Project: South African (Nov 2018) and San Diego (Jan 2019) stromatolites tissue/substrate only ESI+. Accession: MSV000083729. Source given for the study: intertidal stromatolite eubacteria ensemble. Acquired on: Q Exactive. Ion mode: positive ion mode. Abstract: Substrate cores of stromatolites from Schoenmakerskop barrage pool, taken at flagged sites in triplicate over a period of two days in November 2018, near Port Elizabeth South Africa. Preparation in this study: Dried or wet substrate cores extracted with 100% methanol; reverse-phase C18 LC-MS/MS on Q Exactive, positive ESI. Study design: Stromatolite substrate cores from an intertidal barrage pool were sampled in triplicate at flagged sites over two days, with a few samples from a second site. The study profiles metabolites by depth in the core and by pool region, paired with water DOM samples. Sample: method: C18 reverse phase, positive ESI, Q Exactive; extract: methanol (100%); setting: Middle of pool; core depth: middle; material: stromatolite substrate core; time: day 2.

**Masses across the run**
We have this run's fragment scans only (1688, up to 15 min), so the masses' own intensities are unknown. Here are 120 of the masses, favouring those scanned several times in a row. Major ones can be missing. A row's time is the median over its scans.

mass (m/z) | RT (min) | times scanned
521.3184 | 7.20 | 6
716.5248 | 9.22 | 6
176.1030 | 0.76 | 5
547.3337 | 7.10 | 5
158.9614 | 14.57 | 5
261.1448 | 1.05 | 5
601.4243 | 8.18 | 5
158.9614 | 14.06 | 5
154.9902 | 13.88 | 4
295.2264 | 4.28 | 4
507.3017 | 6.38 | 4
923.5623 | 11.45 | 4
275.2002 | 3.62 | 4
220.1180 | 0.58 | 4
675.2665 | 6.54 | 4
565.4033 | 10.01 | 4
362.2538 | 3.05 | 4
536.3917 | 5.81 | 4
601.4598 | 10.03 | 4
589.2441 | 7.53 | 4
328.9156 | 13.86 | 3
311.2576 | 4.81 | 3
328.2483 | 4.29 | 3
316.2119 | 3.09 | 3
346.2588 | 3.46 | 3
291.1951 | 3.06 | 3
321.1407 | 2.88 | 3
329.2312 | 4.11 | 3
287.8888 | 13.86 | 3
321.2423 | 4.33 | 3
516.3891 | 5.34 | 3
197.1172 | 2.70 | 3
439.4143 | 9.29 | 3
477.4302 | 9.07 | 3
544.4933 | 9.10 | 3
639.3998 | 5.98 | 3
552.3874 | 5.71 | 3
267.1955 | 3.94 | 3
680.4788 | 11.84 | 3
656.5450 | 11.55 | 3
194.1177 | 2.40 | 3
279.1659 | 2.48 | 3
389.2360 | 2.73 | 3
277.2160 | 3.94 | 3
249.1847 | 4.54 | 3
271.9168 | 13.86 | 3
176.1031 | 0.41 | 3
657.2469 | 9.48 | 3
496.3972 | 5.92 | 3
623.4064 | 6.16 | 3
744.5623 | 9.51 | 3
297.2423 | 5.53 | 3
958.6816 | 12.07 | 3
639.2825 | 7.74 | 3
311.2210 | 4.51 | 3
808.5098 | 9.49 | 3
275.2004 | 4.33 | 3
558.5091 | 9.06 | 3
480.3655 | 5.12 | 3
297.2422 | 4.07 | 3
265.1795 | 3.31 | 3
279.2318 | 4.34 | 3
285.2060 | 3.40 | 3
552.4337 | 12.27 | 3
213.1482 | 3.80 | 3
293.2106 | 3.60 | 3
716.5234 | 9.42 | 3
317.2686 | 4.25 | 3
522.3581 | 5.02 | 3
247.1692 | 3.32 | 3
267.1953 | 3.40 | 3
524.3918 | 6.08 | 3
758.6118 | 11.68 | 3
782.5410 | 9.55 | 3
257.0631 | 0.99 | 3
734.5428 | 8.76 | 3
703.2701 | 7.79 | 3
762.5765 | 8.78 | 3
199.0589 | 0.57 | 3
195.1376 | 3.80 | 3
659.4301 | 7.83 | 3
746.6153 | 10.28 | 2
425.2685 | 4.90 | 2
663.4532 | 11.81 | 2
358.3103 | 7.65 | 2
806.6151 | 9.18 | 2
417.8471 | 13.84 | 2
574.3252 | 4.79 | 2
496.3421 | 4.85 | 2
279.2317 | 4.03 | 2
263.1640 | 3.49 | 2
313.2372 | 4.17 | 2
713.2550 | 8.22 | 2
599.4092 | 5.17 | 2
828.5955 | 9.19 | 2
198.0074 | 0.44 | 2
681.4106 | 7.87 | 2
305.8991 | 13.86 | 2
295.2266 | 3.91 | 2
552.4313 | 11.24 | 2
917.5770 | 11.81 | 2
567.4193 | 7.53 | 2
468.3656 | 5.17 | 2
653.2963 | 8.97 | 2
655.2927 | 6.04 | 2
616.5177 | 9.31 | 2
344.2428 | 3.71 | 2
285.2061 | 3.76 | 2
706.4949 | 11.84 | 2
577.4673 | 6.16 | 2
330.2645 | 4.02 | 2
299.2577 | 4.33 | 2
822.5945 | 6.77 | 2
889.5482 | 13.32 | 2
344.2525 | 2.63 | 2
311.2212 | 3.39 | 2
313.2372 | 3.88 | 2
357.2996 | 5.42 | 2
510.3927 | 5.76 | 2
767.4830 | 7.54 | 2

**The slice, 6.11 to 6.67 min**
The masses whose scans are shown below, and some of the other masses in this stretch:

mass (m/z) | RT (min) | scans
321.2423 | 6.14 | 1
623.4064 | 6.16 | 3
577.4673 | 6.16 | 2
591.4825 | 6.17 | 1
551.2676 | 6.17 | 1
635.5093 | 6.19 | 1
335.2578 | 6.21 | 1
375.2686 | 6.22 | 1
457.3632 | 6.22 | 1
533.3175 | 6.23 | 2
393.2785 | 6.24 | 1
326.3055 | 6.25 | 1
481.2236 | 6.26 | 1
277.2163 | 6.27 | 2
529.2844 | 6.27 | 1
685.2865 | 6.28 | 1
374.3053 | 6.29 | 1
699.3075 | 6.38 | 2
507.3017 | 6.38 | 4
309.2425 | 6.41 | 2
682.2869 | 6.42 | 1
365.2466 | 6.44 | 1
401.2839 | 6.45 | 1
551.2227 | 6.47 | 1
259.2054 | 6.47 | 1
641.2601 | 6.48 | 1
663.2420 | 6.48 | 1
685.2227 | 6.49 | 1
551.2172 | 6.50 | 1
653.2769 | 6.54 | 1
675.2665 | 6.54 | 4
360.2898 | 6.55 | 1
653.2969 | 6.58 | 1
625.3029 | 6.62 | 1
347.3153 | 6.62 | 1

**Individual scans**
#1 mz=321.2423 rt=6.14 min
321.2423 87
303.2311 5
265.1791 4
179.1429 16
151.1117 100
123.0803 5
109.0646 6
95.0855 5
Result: Composition C20H33O3+; not identified further.
Fragment ions: m/z 321.2423 C20H33O3+ precursor | m/z 303.2311 C20H31O2+ (loss of H2O) | m/z 265.1791 C16H25O3+ (loss of C4H8) | m/z 179.1429 C12H19O+ (loss of C8H14O2) | m/z 151.1117 C10H15O+ (loss of C10H18O2) | m/z 123.0803 C8H11O+ (loss of C12H22O2) | m/z 109.0646 C7H9O+ | m/z 95.0855 C7H11+

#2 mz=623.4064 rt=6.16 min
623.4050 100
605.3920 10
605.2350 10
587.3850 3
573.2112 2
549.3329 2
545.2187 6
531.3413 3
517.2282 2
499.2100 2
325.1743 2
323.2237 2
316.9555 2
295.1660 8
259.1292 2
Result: Composition C40H56NaO4+; not identified further. A better scan would help confirm this.

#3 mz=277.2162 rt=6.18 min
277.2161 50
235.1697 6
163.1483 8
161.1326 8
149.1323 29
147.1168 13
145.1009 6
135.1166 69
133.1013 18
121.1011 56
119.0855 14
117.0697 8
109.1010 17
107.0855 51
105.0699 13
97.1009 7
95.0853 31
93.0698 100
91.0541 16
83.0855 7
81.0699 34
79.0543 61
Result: Composition C18H29O2+; not identified further.
Fragment ions: m/z 277.2161 C18H29O2+ precursor | m/z 235.1697 C15H23O2+ (loss of C3H6) | m/z 163.1483 C12H19+ (loss of C6H10O2) | m/z 161.1326 C12H17+ (loss of C6H12O2) | m/z 149.1323 C11H17+ (loss of C7H12O2) | m/z 147.1168 C11H15+ (loss of C7H14O2) | m/z 145.1009 C11H13+ (loss of C7H16O2) | m/z 135.1166 C10H15+ (loss of C8H14O2) | m/z 133.1013 C10H13+ (loss of C8H16O2) | m/z 119.0855 C9H11+ (loss of C9H18O2) | m/z 117.0697 C9H9+ (loss of C9H20O2) | m/z 109.1010 C8H13+ (loss of C10H16O2) | m/z 107.0855 C8H11+ (loss of C10H18O2) | m/z 105.0699 C8H9+ (loss of C10H20O2) | m/z 97.1009 C7H13+ (loss of C11H16O2) | m/z 95.0853 C7H11+ (loss of C11H18O2) | m/z 93.0698 C7H9+ (loss of C11H20O2) | m/z 91.0541 C7H7+ (loss of C11H22O2) | m/z 83.0855 C6H11+ (loss of C12H18O2) | m/z 81.0699 C6H9+ (loss of C12H20O2) | m/z 79.0543 C6H7+ (loss of C12H22O2)

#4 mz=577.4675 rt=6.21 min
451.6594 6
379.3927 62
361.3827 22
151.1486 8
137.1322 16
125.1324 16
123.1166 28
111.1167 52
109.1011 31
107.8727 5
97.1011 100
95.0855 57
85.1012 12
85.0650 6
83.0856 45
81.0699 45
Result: [M+H]+ of C32H64O8; probably CC(O)CCCCCCCCCCCCCCCCCCCCCC(O)CCOC1OC(CO)C(O)C(O)C1O or a near isomer. Class: Fatty Acyls.
Fragment ions: m/z 379.3927 C26H51O+ (loss of C6H14O7) | m/z 151.1486 C11H19+ | m/z 137.1322 C10H17+ | m/z 125.1324 C9H17+ | m/z 123.1166 C9H15+ | m/z 111.1167 C8H15+ | m/z 109.1011 C8H13+ | m/z 97.1011 C7H13+ | m/z 95.0855 C7H11+ | m/z 85.1012 C6H13+ | m/z 85.0650 C5H9O+ | m/z 83.0856 C6H11+ | m/z 81.0699 C6H9+

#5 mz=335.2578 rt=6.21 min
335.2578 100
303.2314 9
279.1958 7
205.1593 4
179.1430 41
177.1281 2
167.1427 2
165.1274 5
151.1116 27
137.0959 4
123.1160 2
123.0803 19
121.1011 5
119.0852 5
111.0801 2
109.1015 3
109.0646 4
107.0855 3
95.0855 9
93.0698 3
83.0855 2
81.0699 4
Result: Composition C21H35O3+; not identified further.
Fragment ions: m/z 335.2578 C21H35O3+ precursor | m/z 303.2314 C20H31O2+ (loss of CH4O) | m/z 279.1958 C17H27O3+ (loss of C4H8) | m/z 205.1593 C14H21O+ (loss of C7H14O2) | m/z 179.1430 C12H19O+ (loss of C9H16O2) | m/z 177.1281 C12H17O+ (loss of C9H18O2) | m/z 167.1427 C11H19O+ (loss of C10H16O2) | m/z 165.1274 C11H17O+ (loss of C10H18O2) | m/z 151.1116 C10H15O+ (loss of C11H20O2) | m/z 137.0959 C9H13O+ (loss of C12H22O2) | m/z 123.1160 C9H15+ | m/z 123.0803 C8H11O+ | m/z 119.0852 C9H11+ | m/z 111.0801 C7H11O+ | m/z 109.1015 C8H13+ | m/z 109.0646 C7H9O+ | m/z 107.0855 C8H11+ | m/z 95.0855 C7H11+ | m/z 93.0698 C7H9+ | m/z 83.0855 C6H11+ | m/z 81.0699 C6H9+

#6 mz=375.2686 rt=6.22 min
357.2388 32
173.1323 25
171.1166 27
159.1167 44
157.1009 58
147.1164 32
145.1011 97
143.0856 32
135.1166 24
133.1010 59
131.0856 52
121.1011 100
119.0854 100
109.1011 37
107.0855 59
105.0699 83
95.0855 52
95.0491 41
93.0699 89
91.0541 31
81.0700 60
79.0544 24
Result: Ion formula probably C27H35O+.
Possible structures (probability): 13% 3-hydroxy-10'-apo-alpha-carotenal, CC(C=CC=O)=CC=CC=C(C)C=CC=C(C)C=CC1C(C)=CC(O)CC1(C)C as [M+H-H2O]+ | 9% CC(C=CC=O)=CC=CC=C(C)C=CC=C(C)C=CC1C(C)=CC=CC1(C)C as [M+H]+ (in silico) | 78% other
Fragment ions: m/z 173.1323 C13H17+ | m/z 171.1166 C13H15+ | m/z 159.1167 C12H15+ | m/z 157.1009 C12H13+ | m/z 147.1164 C11H15+ | m/z 145.1011 C11H13+ | m/z 143.0856 C11H11+ | m/z 135.1166 C10H15+ | m/z 133.1010 C10H13+ | m/z 131.0856 C10H11+ | m/z 119.0854 C9H11+ | m/z 109.1011 C8H13+ | m/z 107.0855 C8H11+ | m/z 105.0699 C8H9+ | m/z 95.0855 C7H11+ | m/z 95.0491 C6H7O+ | m/z 93.0699 C7H9+ | m/z 91.0541 C7H7+ | m/z 81.0700 C6H9+ | m/z 79.0544 C6H7+

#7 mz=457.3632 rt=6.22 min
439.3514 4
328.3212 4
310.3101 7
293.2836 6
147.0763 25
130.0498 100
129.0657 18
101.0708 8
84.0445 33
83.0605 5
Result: Ion C25H49N2O5+, likely [M+H]+ of C25H48N2O5; structure open. Class: Carboxylic acids and derivatives.
Possible structures for C25H48N2O5 [M+H]+ (probability): 20% CCCCCCCCCCCCCCCCCC(O)CC(=O)NC(CCC(N)=O)C(=O)O (in silico) | 80% other
Fragment ions: m/z 439.3514 C25H47N2O4+ (loss of H2O) | m/z 328.3212 C20H42NO2+ (loss of C5H7NO3) | m/z 310.3101 C20H40NO+ (loss of C5H9NO4) | m/z 293.2836 C20H37O+ (loss of C5H12N2O4) | m/z 147.0763 C5H11N2O3+ | m/z 130.0498 C5H8NO3+ | m/z 129.0657 C5H9N2O2+ | m/z 101.0708 C4H9N2O+ | m/z 84.0445 C4H6NO+ | m/z 83.0605 C4H7N2+

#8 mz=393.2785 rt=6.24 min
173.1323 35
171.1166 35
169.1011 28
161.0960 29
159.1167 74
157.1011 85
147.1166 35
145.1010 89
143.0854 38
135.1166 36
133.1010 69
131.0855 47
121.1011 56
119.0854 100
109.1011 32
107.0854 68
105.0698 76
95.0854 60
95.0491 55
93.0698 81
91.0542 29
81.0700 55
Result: Ion C27H37O2+, likely [M+H]+ of C27H36O2; structure open. Class: Prenol lipids.
Possible structures for C27H36O2 [M+H]+ (probability): 37% 3-hydroxy-10'-apo-alpha-carotenal, CC(C=CC=O)=CC=CC=C(C)C=CC=C(C)C=CC1C(C)=CC(O)CC1(C)C | 63% other
Fragment ions: m/z 173.1323 C13H17+ | m/z 171.1166 C13H15+ | m/z 169.1011 C13H13+ | m/z 161.0960 C11H13O+ | m/z 159.1167 C12H15+ | m/z 157.1011 C12H13+ | m/z 147.1166 C11H15+ | m/z 145.1010 C11H13+ | m/z 143.0854 C11H11+ | m/z 135.1166 C10H15+ | m/z 133.1010 C10H13+ | m/z 131.0855 C10H11+ | m/z 119.0854 C9H11+ | m/z 109.1011 C8H13+ | m/z 107.0854 C8H11+ | m/z 105.0698 C8H9+ | m/z 95.0854 C7H11+ | m/z 95.0491 C6H7O+ | m/z 93.0698 C7H9+ | m/z 91.0542 C7H7+ | m/z 81.0700 C6H9+

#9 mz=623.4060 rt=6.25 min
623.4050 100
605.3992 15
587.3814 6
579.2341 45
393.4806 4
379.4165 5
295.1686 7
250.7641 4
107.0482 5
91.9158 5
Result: Composition C40H56NaO4+; not identified further. A better scan would help confirm this.

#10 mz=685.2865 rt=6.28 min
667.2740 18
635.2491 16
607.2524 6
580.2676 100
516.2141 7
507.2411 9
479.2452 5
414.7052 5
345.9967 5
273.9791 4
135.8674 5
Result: Mass differences fit H2O to 667.2740. Tentative formulas, best first: C36H45O13+ 0.76; C37H41N4O9+ 0.21. The first would be C36H44O13 as [M+H]+. Assuming C36H45O13+: assigned product ions: 667.2740 C36H43O12+, 635.2491 C35H39O11+, 607.2524 C34H39O10+. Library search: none.

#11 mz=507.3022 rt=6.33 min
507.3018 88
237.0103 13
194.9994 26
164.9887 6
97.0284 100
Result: Fragments with one fitting formula: 97.0284 C5H5O2+. Tentative formulas, best first: C22H43N4O9+ 0.32. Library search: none.

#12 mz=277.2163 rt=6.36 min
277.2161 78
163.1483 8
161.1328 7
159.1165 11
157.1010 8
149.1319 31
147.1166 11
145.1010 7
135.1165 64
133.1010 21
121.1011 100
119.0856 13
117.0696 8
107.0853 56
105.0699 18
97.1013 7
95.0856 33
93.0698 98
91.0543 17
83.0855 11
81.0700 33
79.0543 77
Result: Composition C18H29O2+; not identified further.
Fragment ions: m/z 277.2161 C18H29O2+ precursor | m/z 163.1483 C12H19+ (loss of C6H10O2) | m/z 161.1328 C12H17+ (loss of C6H12O2) | m/z 159.1165 C12H15+ (loss of C6H14O2) | m/z 149.1319 C11H17+ (loss of C7H12O2) | m/z 147.1166 C11H15+ (loss of C7H14O2) | m/z 145.1010 C11H13+ (loss of C7H16O2) | m/z 135.1165 C10H15+ (loss of C8H14O2) | m/z 133.1010 C10H13+ (loss of C8H16O2) | m/z 119.0856 C9H11+ (loss of C9H18O2) | m/z 117.0696 C9H9+ (loss of C9H20O2) | m/z 107.0853 C8H11+ (loss of C10H18O2) | m/z 105.0699 C8H9+ (loss of C10H20O2) | m/z 97.1013 C7H13+ (loss of C11H16O2) | m/z 95.0856 C7H11+ (loss of C11H18O2) | m/z 93.0698 C7H9+ (loss of C11H20O2) | m/z 91.0543 C7H7+ (loss of C11H22O2) | m/z 83.0855 C6H11+ (loss of C12H18O2) | m/z 81.0700 C6H9+ (loss of C12H20O2) | m/z 79.0543 C6H7+ (loss of C12H22O2)

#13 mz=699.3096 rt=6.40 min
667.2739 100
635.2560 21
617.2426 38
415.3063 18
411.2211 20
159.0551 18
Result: Tentative formulas, best first: C34H48N2NaO12+ 0.25. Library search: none.

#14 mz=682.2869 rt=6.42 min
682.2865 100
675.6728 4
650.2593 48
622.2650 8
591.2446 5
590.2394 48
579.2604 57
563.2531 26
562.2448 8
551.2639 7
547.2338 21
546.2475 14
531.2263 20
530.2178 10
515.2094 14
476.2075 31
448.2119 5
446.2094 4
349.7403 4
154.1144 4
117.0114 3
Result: Ion formula probably C37H40N5O8+.
Fragment ions: m/z 682.2865 C37H40N5O8+ precursor | m/z 650.2593 C36H36N5O7+ (loss of CH4O) | m/z 622.2650 C35H36N5O6+ (loss of C2H4O2) | m/z 590.2394 C34H32N5O5+ (loss of C3H8O3) | m/z 579.2604 C34H35N4O5+ (loss of C3H5NO3) | m/z 563.2531 C35H35N2O5+ (loss of C2H5N3O3)

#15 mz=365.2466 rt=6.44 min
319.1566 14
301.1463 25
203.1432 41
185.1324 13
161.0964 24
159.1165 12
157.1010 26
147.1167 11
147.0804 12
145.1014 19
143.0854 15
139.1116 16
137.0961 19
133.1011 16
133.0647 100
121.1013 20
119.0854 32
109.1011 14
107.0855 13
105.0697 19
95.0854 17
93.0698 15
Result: Ion C25H33O2+, likely [M+H]+ of C25H32O2; structure open. Class: Prenol lipids.
Possible structures for C25H32O2 [M+H]+ (probability): 9% CC(C=O)=CC=CC=C(C)C=CC=C(C)C=CC1=C(C)C(=O)CCC1(C)C (in silico) | 4% CC(C=CC1=C(O)CCCC1(C)C)=CC=CC(C)=Cc1ccc(O)c(C)c1 | 87% other
Fragment ions: m/z 203.1432 C14H19O+ (loss of C11H14O) | m/z 185.1324 C14H17+ (loss of C11H16O2) | m/z 161.0964 C11H13O+ | m/z 159.1165 C12H15+ | m/z 157.1010 C12H13+ | m/z 147.1167 C11H15+ | m/z 147.0804 C10H11O+ | m/z 145.1014 C11H13+ | m/z 143.0854 C11H11+ | m/z 139.1116 C9H15O+ | m/z 137.0961 C9H13O+ | m/z 133.1011 C10H13+ | m/z 133.0647 C9H9O+ | m/z 119.0854 C9H11+ | m/z 109.1011 C8H13+ | m/z 107.0855 C8H11+ | m/z 105.0697 C8H9+ | m/z 95.0854 C7H11+ | m/z 93.0698 C7H9+

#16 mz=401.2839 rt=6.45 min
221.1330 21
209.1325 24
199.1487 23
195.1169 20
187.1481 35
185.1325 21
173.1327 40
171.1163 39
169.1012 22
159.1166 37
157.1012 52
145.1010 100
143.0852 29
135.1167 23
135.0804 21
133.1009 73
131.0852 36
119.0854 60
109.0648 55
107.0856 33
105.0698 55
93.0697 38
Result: Tentative formulas, best first: C29H37O+ 0.89. Assuming C29H37O+: fragments: 221.1330 C17H17+, 209.1325 C16H17+, 199.1487 C15H19+, 195.1169 C15H15+, 187.1481 C14H19+, 185.1325 C14H17+, 173.1327 C13H17+, 171.1163 C13H15+, 169.1012 C13H13+, 159.1166 C12H15+, 157.1012 C12H13+, 145.1010 C11H13+, 143.0852 C11H11+, 135.1167 C10H15+, 135.0804 C9H11O+, 133.1009 C10H13+, 131.0852 C10H11+, 119.0854 C9H11+, 109.0648 C7H9O+, 107.0856 C8H11+, 105.0698 C8H9+, 93.0697 C7H9+. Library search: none.

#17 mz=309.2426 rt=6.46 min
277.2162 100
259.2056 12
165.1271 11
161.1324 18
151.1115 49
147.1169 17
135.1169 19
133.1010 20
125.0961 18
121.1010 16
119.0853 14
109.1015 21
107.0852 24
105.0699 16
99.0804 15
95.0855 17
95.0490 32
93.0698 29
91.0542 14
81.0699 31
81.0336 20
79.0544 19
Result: Probably FA 18:3;O methyl ester, C19H32O3, as [M+H]+.
Fragment ions: m/z 277.2162 C18H29O2+ (loss of CH4O) | m/z 259.2056 C18H27O+ | m/z 165.1271 C11H17O+ (loss of C8H16O2) | m/z 161.1324 C12H17+ (loss of C7H16O3) | m/z 151.1115 C10H15O+ (loss of C9H18O2) | m/z 147.1169 C11H15+ (loss of C8H18O3) | m/z 135.1169 C10H15+ (loss of C9H18O3) | m/z 133.1010 C10H13+ (loss of C9H20O3) | m/z 125.0961 C8H13O+ (loss of C11H20O2) | m/z 119.0853 C9H11+ (loss of C10H22O3) | m/z 109.1015 C8H13+ | m/z 107.0852 C8H11+ | m/z 105.0699 C8H9+ | m/z 99.0804 C6H11O+ | m/z 95.0855 C7H11+ | m/z 95.0490 C6H7O+ | m/z 93.0698 C7H9+ | m/z 91.0542 C7H7+ | m/z 81.0699 C6H9+ | m/z 81.0336 C5H5O+ | m/z 79.0544 C6H7+

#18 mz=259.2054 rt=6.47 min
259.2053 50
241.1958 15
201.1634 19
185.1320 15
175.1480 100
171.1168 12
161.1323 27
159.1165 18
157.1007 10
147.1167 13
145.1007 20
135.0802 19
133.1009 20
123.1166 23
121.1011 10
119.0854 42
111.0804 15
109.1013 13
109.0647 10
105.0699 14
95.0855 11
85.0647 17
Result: Composition C18H27O+; not identified further. Class: Prenol lipids.
Fragment ions: m/z 259.2053 C18H27O+ precursor | m/z 241.1958 C18H25+ (loss of H2O) | m/z 201.1634 C15H21+ (loss of C3H6O) | m/z 185.1320 C14H17+ (loss of C4H10O) | m/z 175.1480 C13H19+ (loss of C5H8O) | m/z 171.1168 C13H15+ (loss of C5H12O) | m/z 161.1323 C12H17+ (loss of C6H10O) | m/z 159.1165 C12H15+ (loss of C6H12O) | m/z 157.1007 C12H13+ (loss of C6H14O) | m/z 147.1167 C11H15+ (loss of C7H12O) | m/z 145.1007 C11H13+ (loss of C7H14O) | m/z 135.0802 C9H11O+ (loss of C9H16) | m/z 133.1009 C10H13+ (loss of C8H14O) | m/z 123.1166 C9H15+ (loss of C9H12O) | m/z 119.0854 C9H11+ (loss of C9H16O) | m/z 111.0804 C7H11O+ (loss of C11H16) | m/z 109.1013 C8H13+ (loss of C10H14O) | m/z 109.0647 C7H9O+ (loss of C11H18) | m/z 105.0699 C8H9+ (loss of C10H18O) | m/z 95.0855 C7H11+ (loss of C11H16O) | m/z 85.0647 C5H9O+ (loss of C13H18)

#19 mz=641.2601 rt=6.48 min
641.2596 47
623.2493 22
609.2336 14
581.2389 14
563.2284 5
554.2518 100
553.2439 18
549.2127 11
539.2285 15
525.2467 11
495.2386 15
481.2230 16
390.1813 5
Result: Ion C35H37N4O8+, likely [M+H]+ of C35H36N4O8; structure open. Class: Tetrapyrroles and derivatives.
Fragment ions: m/z 641.2596 C35H37N4O8+ precursor | m/z 623.2493 C35H35N4O7+ (loss of H2O) | m/z 609.2336 C34H33N4O7+ (loss of CH4O) | m/z 581.2389 C33H33N4O6+ (loss of C2H4O2) | m/z 563.2284 C33H31N4O5+ (loss of C2H6O3) | m/z 553.2439 C32H33N4O5+ (loss of C3H4O3) | m/z 549.2127 C32H29N4O5+ (loss of C3H8O3) | m/z 539.2285 C31H31N4O5+ (loss of C4H6O3) | m/z 390.1813 C23H24N3O3+

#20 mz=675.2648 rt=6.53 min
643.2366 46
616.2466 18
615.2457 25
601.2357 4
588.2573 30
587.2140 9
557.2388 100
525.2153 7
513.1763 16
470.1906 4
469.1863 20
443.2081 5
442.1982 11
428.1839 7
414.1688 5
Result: Ion formula probably C35H39N4O10+.
Fragment ions: m/z 643.2366 C34H35N4O9+ (loss of CH4O) | m/z 615.2457 C33H35N4O8+ (loss of C2H4O2) | m/z 587.2140 C31H31N4O8+ (loss of C4H8O2) | m/z 442.1982 C23H28N3O6+ | m/z 414.1688 C26H24NO4+

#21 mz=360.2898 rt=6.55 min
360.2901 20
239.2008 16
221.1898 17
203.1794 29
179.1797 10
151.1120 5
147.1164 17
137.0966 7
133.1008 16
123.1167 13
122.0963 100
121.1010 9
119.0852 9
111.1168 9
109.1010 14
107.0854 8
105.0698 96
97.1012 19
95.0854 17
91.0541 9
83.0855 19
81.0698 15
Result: Composition C23H38NO2+; not identified further.
Fragment ions: m/z 360.2901 C23H38NO2+ precursor | m/z 239.2008 C15H27O2+ (loss of C8H11N) | m/z 221.1898 C15H25O+ (loss of C8H13NO) | m/z 203.1794 C15H23+ (loss of C8H15NO2) | m/z 179.1797 C13H23+ (loss of C10H15NO2) | m/z 151.1120 C10H15O+ | m/z 147.1164 C11H15+ | m/z 137.0966 C9H13O+ | m/z 133.1008 C10H13+ | m/z 123.1167 C9H15+ | m/z 122.0963 C8H12N+ | m/z 119.0852 C9H11+ | m/z 111.1168 C8H15+ | m/z 109.1010 C8H13+ | m/z 107.0854 C8H11+ | m/z 105.0698 C8H9+ | m/z 97.1012 C7H13+ | m/z 95.0854 C7H11+ | m/z 91.0541 C7H7+ | m/z 83.0855 C6H11+ | m/z 81.0698 C6H9+

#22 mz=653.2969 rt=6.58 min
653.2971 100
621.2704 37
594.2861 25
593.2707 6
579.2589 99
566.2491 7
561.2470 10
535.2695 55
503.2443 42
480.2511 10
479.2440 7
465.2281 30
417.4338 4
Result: Ion C37H41N4O7+, likely [M+H]+ of C37H40N4O7; structure open. Class: Tetrapyrroles and derivatives.
Possible structures for C37H40N4O7 [M+H]+ (probability): 16% C=Cc1c(C)c2cc3nc(c4c5nc(cc6[nH]c(cc1[nH]2)c(C)c6CC)C(C)=C5C(=O)OC4(OC)C(=O)OC)C(CCC(=O)OC)C3C | 16% C=Cc1c2[nH]c(c1C)C=C1N=C(C(=C(O)C(=O)OC)C3=NC(=CC4=NC(=C2)C(C)=C4CC)C(C)=C3C(=O)OC)C(CCC(=O)OC)C1C | 3% CCC1=C(C=O)c2cc3[nH]c(cc4nc(c5c6[nH]c(cc1n2)c(C)c6C(=O)C5(OC)C(=O)OC)C(CCC(=O)OC)C4C)c(C)c3CC (in silico) | 65% other
Fragment ions: m/z 653.2971 C37H41N4O7+ precursor | m/z 621.2704 C36H37N4O6+ (loss of CH4O) | m/z 579.2589 C34H35N4O5+ (loss of C3H6O2)

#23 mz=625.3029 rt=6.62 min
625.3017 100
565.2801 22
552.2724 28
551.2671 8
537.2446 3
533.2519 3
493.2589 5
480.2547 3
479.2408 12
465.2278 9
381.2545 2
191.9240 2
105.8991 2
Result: Ion C36H41N4O6+, likely [M+H]+ of C36H40N4O6; structure open. Class: Tetrapyrroles and derivatives.
Possible structures for C36H40N4O6 [M+H]+ (probability): 10% COC(=O)CCC1=C(C)c2cc3[nH]c(cc3C)cc3[nH]c(cc4nc(cc1n2)C(CCC(=O)OC)=C4C)c(CCC(=O)OC)c3C | 3% COC(=O)CCC1=C(C)c2cc3[nH]c(cc4[nH]c(cc5nc(cc1n2)C(CCC(=O)OC)=C5C)c(=C(C)O)c4C)c(=C(C)O)c3C | 87% other
Fragment ions: m/z 625.3017 C36H41N4O6+ precursor | m/z 565.2801 C34H37N4O4+ (loss of C2H4O2) | m/z 533.2519 C30H35N3O6+• | m/z 493.2589 C31H33N4O2+ (loss of C5H8O4) | m/z 480.2547 C32H34NO3+ (loss of C4H7N3O3) | m/z 381.2545 C24H33N2O2+

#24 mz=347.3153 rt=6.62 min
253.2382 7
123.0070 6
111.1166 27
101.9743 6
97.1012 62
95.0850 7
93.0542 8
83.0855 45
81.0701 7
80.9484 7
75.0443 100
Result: Ion C20H43O4+, likely [M+H]+ of C20H42O4; structure open.
Possible structures for C20H42O4 [M+H]+ (probability): 9% 3-(2-hydroxyheptadecoxy)propane-1,2-diol, CCCCCCCCCCCCCCCC(O)COCC(O)CO | 3% 1-O-(2R-methoxy-hexadecyl)-glycerol, CCCCCCCCCCCCCCC(COCC(O)CO)OC | 88% other
Fragment ions: m/z 111.1166 C8H15+ | m/z 97.1012 C7H13+ | m/z 95.0850 C7H11+ | m/z 93.0542 C3H9O3+ | m/z 83.0855 C6H11+ | m/z 81.0701 C6H9+ | m/z 75.0443 C3H7O2+

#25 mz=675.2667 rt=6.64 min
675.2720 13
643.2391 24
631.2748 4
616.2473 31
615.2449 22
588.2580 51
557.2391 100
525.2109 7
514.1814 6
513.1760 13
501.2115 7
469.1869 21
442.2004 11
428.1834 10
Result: Ion formula probably C35H39N4O10+.
Fragment ions: m/z 675.2720 C35H39N4O10+ precursor | m/z 643.2391 C34H35N4O9+ (loss of CH4O) | m/z 631.2748 C34H39N4O8+ (loss of CO2) | m/z 615.2449 C33H35N4O8+ (loss of C2H4O2) | m/z 588.2580 C34H38NO8+ (loss of CHN3O2) | m/z 442.2004 C28H28NO4+

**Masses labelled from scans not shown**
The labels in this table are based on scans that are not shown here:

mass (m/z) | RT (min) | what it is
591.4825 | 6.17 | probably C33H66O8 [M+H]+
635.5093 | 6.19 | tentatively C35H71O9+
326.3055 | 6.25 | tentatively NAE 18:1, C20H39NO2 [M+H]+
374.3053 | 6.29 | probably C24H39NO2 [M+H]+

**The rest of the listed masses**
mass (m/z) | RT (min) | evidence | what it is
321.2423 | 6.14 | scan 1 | C20H33O3+
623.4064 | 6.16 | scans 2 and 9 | probably C40H56NaO4+
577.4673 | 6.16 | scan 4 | likely CC(O)CCCCCCCCCCCCCCCCCCCCCC(O)CCOC1OC(CO)C(O)C(O)C1O or an isomer, C32H64O8 [M+H]+
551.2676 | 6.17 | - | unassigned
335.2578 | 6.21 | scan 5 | C21H35O3+
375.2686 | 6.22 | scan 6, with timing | probably [M+H-H2O]+ of the molecule that gives 393.2785 (C27H36O2)
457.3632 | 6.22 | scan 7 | probably C25H48N2O5 [M+H]+
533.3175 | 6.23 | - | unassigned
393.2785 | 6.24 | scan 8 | probably C27H36O2 [M+H]+
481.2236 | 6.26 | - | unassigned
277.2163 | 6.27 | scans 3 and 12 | C18H29O2+
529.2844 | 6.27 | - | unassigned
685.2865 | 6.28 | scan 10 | unassigned
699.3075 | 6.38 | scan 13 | unassigned
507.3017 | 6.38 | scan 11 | unassigned
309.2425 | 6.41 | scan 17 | likely FA 18:3;O methyl ester, C19H32O3 [M+H]+
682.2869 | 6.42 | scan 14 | tentatively C37H40N5O8+
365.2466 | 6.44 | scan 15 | probably C25H32O2 [M+H]+
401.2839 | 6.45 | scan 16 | unassigned
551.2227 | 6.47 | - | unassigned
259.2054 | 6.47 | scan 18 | C18H27O+
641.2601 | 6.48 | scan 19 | probably C35H36N4O8 [M+H]+
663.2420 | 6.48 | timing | probably [M+Na]+ of the molecule that gives 641.2601 (C35H36N4O8)
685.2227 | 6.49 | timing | probably [M+2Na-H]+ of the molecule that gives 641.2601 (C35H36N4O8)
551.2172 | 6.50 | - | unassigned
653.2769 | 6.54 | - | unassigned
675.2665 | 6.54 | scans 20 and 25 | tentatively C35H39N4O10+
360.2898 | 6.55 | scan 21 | C23H38NO2+
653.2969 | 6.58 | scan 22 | probably C37H40N4O7 [M+H]+
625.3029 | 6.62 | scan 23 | probably C36H40N4O6 [M+H]+
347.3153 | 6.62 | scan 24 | probably C20H42O4 [M+H]+

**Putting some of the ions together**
- At 6.24 min, 2 masses probably come from one molecule, C27H36O2: 393.2785 [M+H]+ and 375.2686 [M+H-H2O]+.
- At 6.48 min, 3 masses probably come from one molecule, C35H36N4O8: 641.2601 [M+H]+, 663.2420 [M+Na]+ and 685.2227 [M+2Na-H]+.